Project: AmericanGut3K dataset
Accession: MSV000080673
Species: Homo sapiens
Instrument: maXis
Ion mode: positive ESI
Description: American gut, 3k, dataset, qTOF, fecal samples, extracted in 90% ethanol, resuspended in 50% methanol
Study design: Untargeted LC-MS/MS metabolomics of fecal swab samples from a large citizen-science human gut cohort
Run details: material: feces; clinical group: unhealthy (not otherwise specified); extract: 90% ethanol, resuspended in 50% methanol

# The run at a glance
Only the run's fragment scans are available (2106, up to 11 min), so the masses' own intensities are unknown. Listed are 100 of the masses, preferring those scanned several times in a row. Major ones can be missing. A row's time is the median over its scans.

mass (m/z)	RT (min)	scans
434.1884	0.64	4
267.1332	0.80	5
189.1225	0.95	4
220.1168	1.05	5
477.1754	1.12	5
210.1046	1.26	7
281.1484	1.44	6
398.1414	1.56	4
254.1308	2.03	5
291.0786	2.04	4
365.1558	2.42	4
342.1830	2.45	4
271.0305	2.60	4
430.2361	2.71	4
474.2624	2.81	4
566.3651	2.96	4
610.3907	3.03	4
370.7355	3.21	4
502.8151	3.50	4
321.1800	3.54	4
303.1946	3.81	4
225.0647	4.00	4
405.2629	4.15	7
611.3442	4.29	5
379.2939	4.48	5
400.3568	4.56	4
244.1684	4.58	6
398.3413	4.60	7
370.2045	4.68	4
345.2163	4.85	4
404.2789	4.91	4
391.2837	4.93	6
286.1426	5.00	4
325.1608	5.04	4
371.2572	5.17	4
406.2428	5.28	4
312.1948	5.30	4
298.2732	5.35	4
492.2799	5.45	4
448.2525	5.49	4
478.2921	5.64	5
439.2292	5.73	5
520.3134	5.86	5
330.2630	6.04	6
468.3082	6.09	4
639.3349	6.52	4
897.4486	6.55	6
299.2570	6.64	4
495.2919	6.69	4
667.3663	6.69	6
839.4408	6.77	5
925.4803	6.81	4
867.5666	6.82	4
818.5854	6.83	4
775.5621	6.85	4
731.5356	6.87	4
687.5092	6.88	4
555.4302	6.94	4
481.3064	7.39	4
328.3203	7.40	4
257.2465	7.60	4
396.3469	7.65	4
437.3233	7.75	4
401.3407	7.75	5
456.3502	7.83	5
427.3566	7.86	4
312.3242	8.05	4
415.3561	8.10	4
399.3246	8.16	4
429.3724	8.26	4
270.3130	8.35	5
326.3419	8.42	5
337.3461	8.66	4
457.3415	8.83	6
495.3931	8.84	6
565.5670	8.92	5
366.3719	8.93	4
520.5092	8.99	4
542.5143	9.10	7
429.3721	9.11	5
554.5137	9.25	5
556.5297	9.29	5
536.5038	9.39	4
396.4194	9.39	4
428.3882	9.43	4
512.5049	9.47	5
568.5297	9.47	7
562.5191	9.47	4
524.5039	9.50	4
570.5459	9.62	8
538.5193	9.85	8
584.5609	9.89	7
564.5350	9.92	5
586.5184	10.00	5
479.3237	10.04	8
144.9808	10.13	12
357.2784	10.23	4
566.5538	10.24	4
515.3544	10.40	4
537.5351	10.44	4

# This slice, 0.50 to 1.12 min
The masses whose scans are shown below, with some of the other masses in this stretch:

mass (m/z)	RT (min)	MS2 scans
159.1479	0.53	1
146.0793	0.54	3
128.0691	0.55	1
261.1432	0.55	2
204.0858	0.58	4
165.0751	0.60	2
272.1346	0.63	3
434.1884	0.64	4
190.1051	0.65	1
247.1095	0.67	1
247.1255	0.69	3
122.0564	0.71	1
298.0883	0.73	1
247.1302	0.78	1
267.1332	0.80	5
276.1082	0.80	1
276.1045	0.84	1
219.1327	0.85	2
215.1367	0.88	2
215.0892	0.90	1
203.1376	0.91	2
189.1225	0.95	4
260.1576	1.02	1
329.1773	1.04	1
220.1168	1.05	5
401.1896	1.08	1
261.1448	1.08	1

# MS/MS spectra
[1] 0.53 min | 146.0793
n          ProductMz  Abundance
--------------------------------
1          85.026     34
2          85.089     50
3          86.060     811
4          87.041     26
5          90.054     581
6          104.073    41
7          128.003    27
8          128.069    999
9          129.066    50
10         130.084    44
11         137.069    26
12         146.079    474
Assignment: Ion C6H12NO3+, likely [M+H]+ of C6H11NO3; structure open. Estimated probability 0.81.
Annotated peaks: 146.079 C6H12NO3+ precursor; 128.069 C6H10NO2+; 90.054 C3H8NO2+; 86.060 C4H8NO+

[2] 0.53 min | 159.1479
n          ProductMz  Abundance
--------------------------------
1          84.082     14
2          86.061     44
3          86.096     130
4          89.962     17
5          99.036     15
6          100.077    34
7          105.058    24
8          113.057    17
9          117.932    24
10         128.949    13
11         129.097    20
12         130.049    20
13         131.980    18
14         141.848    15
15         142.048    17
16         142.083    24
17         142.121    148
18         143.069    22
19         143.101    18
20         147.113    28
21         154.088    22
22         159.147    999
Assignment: Ion C8H19N2O+, likely [M+H]+ of C8H18N2O; structure open. Estimated probability 0.75.
Annotated peaks: 159.147 C8H19N2O+ precursor; 142.121 C8H16NO+; 86.096 C5H12N+; 86.061 C4H8NO+
Candidates for C8H18N2O [M+H]+, with the chance of each: C3:0 Cadaverine, CCC(=O)NCCCCCN: 12%; 3-amino-N-pentylpropanamide, CCCCCNC(=O)CCN: 5%; 4-amino-N-butylbutanamide, CCCCNC(=O)CCCN: 4%; CC(=O)CNCCCCCN (in silico): 4%; other: 75%

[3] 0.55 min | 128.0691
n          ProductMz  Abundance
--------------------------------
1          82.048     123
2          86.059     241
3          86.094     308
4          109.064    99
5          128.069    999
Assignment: Tentative composition C6H10NO2+. This scan alone may not settle the call.

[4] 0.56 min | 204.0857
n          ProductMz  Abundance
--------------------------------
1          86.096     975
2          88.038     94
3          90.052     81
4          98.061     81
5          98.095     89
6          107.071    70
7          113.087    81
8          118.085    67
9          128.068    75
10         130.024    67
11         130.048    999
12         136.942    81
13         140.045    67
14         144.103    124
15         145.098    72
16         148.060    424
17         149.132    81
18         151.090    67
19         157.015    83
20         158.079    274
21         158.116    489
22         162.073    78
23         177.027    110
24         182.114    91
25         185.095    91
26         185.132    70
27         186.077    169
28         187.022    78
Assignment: Ion C8H14NO5+, likely [M+H]+ of C8H13NO5; structure open. Estimated probability 0.88.
Annotated peaks: 158.079 C7H12NO3+; 148.060 C5H10NO4+; 130.048 C5H8NO3+; 118.085 C5H12NO2+; 107.071 C4H11O3+; 98.095 C6H12N+; 88.038 C3H6NO2+; 86.096 C5H12N+

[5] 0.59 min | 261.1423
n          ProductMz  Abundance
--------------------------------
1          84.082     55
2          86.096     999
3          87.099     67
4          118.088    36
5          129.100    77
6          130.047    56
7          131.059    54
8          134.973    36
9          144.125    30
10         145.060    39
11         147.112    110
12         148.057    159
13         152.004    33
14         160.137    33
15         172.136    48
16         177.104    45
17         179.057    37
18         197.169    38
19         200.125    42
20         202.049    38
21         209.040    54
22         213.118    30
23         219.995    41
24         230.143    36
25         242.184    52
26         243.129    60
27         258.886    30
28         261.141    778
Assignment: Ion C11H21N2O5+, likely [M+H]+ of C11H20N2O5; structure open. This scan alone may not settle the call. Estimated probability 0.78.
Annotated peaks: 261.141 C11H21N2O5+ precursor; 147.112 C6H15N2O2+; 131.059 C8H7N2+; 86.096 C5H12N+

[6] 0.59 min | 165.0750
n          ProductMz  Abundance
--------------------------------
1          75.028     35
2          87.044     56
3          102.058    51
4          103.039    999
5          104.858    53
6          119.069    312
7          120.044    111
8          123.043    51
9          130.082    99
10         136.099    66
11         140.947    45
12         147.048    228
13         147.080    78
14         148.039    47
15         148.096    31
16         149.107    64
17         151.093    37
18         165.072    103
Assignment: Ion C6H13O5+, likely [M+H]+ of C6H12O5; structure open. Estimated probability 0.93.
Annotated peaks: 119.069 C5H11O3+; 103.039 C4H7O3+; 87.044 C4H7O2+

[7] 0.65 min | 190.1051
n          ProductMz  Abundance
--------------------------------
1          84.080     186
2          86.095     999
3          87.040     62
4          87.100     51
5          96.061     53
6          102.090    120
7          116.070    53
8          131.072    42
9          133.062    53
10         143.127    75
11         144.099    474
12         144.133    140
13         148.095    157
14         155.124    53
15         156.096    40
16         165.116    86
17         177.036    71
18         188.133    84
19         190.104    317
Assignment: The ion is C8H16NO4+. This scan alone may not settle the call. Estimated probability 0.95.
Annotated peaks: 190.104 C8H16NO4+ precursor; 148.095 C6H14NO3+; 116.070 C5H10NO2+; 102.090 C5H12NO+; 86.095 C5H12N+; 84.080 C5H10N+

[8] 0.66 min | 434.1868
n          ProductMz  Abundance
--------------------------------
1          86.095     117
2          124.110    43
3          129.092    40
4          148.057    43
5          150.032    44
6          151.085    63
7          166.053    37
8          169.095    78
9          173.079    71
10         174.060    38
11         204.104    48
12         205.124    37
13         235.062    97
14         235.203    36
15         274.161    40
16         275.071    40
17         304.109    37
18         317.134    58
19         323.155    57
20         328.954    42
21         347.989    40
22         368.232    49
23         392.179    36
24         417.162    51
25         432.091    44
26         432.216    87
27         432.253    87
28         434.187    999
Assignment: Tentatively Brexpiprazole, O=c1ccc2ccc(OCCCCN3CCN(c4cccc5sccc45)CC3)cc2[nH]1 (C25H27N3O2S, [M+H]+). This scan alone may not settle the call. Estimated probability 0.51.
Annotated peaks: 434.187 C25H28N3O2S+ precursor; 417.162 C25H25N2O2S+; 392.179 C23H26N3OS+; 323.155 C20H23N2S+; 317.134 C22H21S+; 274.161 C17H24NS+; 204.104 C9H18NO2S+; 169.095 C8H13N2O2+; 151.085 C8H11N2O+; 86.095 C5H12N+
Candidates for C25H27N3O2S [M+H]+, with the chance of each: Brexpiprazole, O=c1ccc2ccc(OCCCCN3CCN(c4cccc5sccc45)CC3)cc2[nH]1: 51%; other: 49%

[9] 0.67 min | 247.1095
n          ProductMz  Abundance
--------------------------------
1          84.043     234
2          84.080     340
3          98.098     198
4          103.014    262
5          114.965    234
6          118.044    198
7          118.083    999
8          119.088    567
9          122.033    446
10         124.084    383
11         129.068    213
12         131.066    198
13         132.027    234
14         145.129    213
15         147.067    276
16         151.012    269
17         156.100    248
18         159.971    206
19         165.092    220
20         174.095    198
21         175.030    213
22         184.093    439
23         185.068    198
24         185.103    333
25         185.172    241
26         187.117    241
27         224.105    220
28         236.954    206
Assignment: Low-mass fragments fit 84.080 C5H10N+. Formula: undetermined. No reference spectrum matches.

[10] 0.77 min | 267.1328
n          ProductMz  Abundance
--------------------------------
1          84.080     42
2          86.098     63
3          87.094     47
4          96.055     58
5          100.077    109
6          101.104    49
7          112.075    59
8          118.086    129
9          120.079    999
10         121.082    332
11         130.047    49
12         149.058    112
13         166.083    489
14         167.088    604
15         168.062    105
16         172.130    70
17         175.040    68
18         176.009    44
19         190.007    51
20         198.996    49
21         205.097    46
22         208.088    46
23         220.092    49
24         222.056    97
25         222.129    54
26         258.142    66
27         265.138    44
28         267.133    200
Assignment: Tentative composition C13H19N2O4+. This scan alone may not settle the call.

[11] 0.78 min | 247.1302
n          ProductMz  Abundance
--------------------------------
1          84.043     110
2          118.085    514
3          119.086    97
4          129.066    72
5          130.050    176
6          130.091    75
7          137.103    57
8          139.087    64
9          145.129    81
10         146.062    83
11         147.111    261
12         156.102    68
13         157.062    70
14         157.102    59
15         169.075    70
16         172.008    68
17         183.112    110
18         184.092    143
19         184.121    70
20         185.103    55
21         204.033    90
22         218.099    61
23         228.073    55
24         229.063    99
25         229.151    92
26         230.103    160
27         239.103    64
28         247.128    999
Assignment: The ion is C10H19N2O5+. Estimated probability 0.92. Likely class: Carboxylic acids and derivatives. This scan alone may not settle the call.
Annotated peaks: 247.128 C10H19N2O5+ precursor; 218.099 C9H16NO5+; 183.112 C9H15N2O2+; 147.111 C6H15N2O2+; 130.050 C5H8NO3+; 129.066 C5H9N2O2+; 119.086 C9H11+; 118.085 C5H12NO2+; 84.043 C4H6NO+
Candidates for C10H18N2O5 [M+H]+, with the chance of each: gamma-glutamylvaline, CC(C)C(NC(=O)CCC(N)C(=O)O)C(=O)O: 17%; 2-amino-5-[[(1S)-1-carboxybutyl]amino]-5-oxopentanoic acid, CCCC(NC(=O)CCC(N)C(=O)O)C(=O)O: 5%; 2-amino-5-(4-carboxybutylamino)-5-oxopentanoic acid, NC(CCC(=O)NCCCCC(=O)O)C(=O)O (in silico): 3%; other: 75%

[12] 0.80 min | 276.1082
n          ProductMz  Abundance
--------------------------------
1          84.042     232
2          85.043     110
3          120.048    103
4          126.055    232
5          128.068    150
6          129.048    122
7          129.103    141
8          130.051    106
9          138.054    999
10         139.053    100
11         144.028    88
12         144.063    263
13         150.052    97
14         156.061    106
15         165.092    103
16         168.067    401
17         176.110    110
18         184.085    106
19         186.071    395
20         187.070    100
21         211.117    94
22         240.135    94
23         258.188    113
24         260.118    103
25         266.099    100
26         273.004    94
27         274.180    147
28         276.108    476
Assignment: Tentative composition C11H18NO7+. This scan alone may not settle the call.

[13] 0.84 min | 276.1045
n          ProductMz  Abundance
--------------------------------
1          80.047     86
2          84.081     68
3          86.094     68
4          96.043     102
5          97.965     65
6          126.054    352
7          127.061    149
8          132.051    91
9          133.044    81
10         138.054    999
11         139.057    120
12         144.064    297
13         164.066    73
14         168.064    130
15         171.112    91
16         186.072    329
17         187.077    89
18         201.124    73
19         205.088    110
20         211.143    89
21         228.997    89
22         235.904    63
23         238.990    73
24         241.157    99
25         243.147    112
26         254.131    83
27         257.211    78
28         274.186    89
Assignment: Tentative composition C11H18NO7+. This scan alone may not settle the call. Estimated probability 0.85.
Annotated peaks: 168.064 C8H10NO3+; 144.064 C6H10NO3+; 138.054 C7H8NO2+; 126.054 C6H8NO2+; 96.043 C5H6NO+; 84.081 C5H10N+

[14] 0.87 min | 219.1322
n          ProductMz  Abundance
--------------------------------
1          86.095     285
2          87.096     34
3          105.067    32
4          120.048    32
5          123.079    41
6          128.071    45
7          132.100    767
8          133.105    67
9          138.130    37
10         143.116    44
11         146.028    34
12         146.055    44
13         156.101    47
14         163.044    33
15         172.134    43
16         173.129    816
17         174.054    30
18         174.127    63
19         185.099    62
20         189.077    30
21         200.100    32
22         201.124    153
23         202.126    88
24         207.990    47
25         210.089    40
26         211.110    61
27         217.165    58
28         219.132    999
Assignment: The ion is C9H19N2O4+. This scan alone may not settle the call.

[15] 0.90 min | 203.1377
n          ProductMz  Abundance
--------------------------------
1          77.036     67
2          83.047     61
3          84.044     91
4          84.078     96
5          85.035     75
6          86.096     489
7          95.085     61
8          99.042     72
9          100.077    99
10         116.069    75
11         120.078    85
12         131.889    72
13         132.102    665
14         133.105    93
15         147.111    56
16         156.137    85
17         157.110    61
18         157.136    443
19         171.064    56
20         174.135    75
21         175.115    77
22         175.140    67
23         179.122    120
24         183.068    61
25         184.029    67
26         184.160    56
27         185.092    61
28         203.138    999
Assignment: Ion C9H19N2O3+, likely [M+H]+ of C9H18N2O3; structure open. Estimated probability 0.83.
Annotated peaks: 203.138 C9H19N2O3+ precursor; 147.111 C6H15N2O2+; 132.102 C6H14NO2+; 116.069 C5H10NO2+; 95.085 C7H11+; 86.096 C5H12N+; 84.044 C4H6NO+
Candidates for C9H18N2O3 [M+H]+, with the chance of each: Ala-Ile, CCC(C)C(NC(=O)C(C)N)C(=O)O: 14%; Ala-Leu, CC(C)CC(NC(=O)C(C)N)C(=O)O: 13%; H-Beta-Ala-Leu-OH, CC(C)CC(NC(=O)CCN)C(=O)O: 4%; other: 69%

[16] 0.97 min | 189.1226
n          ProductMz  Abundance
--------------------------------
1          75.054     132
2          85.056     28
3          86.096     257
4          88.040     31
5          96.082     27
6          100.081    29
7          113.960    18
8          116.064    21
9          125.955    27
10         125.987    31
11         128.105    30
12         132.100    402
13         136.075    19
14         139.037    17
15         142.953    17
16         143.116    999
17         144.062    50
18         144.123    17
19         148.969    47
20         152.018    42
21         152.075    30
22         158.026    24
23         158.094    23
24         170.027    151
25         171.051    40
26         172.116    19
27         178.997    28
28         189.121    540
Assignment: Ion C8H17N2O3+, likely [M+H]+ of C8H16N2O3; structure open. This scan alone may not settle the call. Estimated probability 0.93.
Annotated peaks: 189.121 C8H17N2O3+ precursor; 143.116 C7H15N2O+; 132.100 C6H14NO2+; 86.096 C5H12N+; 75.054 C2H7N2O+
Candidates for C8H16N2O3 [M+H]+, with the chance of each: Gly-Ile, CCC(C)C(NC(=O)CN)C(=O)O: 15%; other: 85%

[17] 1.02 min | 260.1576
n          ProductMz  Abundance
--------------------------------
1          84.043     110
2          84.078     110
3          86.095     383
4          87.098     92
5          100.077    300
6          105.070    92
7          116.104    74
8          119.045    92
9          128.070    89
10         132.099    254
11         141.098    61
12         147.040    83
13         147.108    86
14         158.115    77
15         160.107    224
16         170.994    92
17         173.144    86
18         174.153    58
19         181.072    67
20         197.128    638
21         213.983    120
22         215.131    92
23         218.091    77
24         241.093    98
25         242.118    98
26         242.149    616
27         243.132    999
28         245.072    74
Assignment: Ion C11H22N3O4+, likely [M+H]+ of C11H21N3O4; structure open. This scan alone may not settle the call. Estimated probability 0.81.
Annotated peaks: 243.132 C11H19N2O4+; 242.149 C11H20N3O3+; 197.128 C10H17N2O2+; 160.107 C6H14N3O2+; 158.115 C8H16NO2+; 147.040 C4H7N2O4+; 128.070 C6H10NO2+; 119.045 C3H7N2O3+; 105.070 C8H9+; 86.095 C5H12N+; 84.043 C4H6NO+

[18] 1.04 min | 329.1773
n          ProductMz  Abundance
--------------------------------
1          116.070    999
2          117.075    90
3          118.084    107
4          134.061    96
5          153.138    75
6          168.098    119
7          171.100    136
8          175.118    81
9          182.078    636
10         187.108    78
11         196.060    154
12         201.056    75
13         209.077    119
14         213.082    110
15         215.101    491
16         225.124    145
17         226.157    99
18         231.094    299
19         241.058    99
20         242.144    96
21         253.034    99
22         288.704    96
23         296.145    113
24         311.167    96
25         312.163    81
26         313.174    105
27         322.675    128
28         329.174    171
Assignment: Low-mass fragments fit 116.070 C5H10NO2+. Formula: undetermined. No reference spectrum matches.

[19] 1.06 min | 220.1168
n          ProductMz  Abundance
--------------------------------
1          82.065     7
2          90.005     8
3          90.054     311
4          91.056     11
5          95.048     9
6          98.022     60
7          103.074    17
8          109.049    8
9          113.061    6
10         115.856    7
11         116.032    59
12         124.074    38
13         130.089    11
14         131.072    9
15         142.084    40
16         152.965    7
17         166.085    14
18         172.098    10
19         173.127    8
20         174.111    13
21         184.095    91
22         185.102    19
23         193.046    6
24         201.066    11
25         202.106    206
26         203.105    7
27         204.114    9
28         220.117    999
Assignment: [M+H]+ of C9H17NO5. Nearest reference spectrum pantothenic acid, CC(C)(CO)C(O)C(=O)NCCC(=O)O; the fit is partial, so an isomer is as likely.
Annotated peaks: 220.117 C9H18NO5+ precursor; 202.106 C9H16NO4+; 184.095 C9H14NO3+; 174.111 C8H16NO3+; 166.085 C9H12NO2+; 142.084 C7H12NO2+; 124.074 C7H10NO+; 116.032 C4H6NO3+; 103.074 C5H11O2+; 98.022 C4H4NO2+; 95.048 C6H7O+; 90.054 C3H8NO2+

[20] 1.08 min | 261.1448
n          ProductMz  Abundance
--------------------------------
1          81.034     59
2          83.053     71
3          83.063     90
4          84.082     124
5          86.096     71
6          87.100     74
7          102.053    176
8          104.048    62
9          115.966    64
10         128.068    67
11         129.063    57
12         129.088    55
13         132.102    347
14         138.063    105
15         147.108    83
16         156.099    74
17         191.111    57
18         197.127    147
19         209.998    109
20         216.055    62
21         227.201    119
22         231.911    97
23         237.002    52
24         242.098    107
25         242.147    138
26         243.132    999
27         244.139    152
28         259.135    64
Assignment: [M+H]+ of C11H20N2O5; a weak lead is gamma-Glutamylleucine, CC(C)CC(NC(=O)CCC(N)C(=O)O)C(=O)O or something close to it. Estimated probability 0.58.
Annotated peaks: 243.132 C11H19N2O4+; 197.127 C10H17N2O2+; 132.102 C6H14NO2+; 104.048 C7H6N+; 102.053 C4H8NO2+; 86.096 C5H12N+; 81.034 C5H5O+
Candidates for C11H20N2O5 [M+H]+, with the chance of each: gamma-Glutamylleucine, CC(C)CC(NC(=O)CCC(N)C(=O)O)C(=O)O: 42%; other: 58%

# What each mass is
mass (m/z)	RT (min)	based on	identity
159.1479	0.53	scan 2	probably C8H18N2O [M+H]+
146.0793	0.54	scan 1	probably C6H11NO3 [M+H]+
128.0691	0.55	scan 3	tentatively C6H10NO2+
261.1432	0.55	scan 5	probably C11H20N2O5 [M+H]+
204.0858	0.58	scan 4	probably C8H13NO5 [M+H]+
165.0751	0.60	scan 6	probably C6H12O5 [M+H]+
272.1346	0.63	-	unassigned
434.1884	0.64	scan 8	tentatively Brexpiprazole, C25H27N3O2S [M+H]+
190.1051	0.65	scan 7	probably C8H16NO4+
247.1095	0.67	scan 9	unassigned
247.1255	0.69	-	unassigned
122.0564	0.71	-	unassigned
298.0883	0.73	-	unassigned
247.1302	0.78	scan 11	probably C10H19N2O5+
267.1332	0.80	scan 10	tentatively C13H19N2O4+
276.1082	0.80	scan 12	tentatively C11H18NO7+
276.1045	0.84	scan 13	tentatively C11H18NO7+
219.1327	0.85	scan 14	probably C9H19N2O4+
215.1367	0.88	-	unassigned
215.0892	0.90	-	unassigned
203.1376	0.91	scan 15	probably C9H18N2O3 [M+H]+
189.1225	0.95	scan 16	probably C8H16N2O3 [M+H]+
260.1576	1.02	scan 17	probably C11H21N3O4 [M+H]+
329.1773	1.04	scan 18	unassigned
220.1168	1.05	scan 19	tentatively pantothenic acid or an isomer, C9H17NO5 [M+H]+
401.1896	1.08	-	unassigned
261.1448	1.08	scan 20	tentatively gamma-Glutamylleucine or an isomer, C11H20N2O5 [M+H]+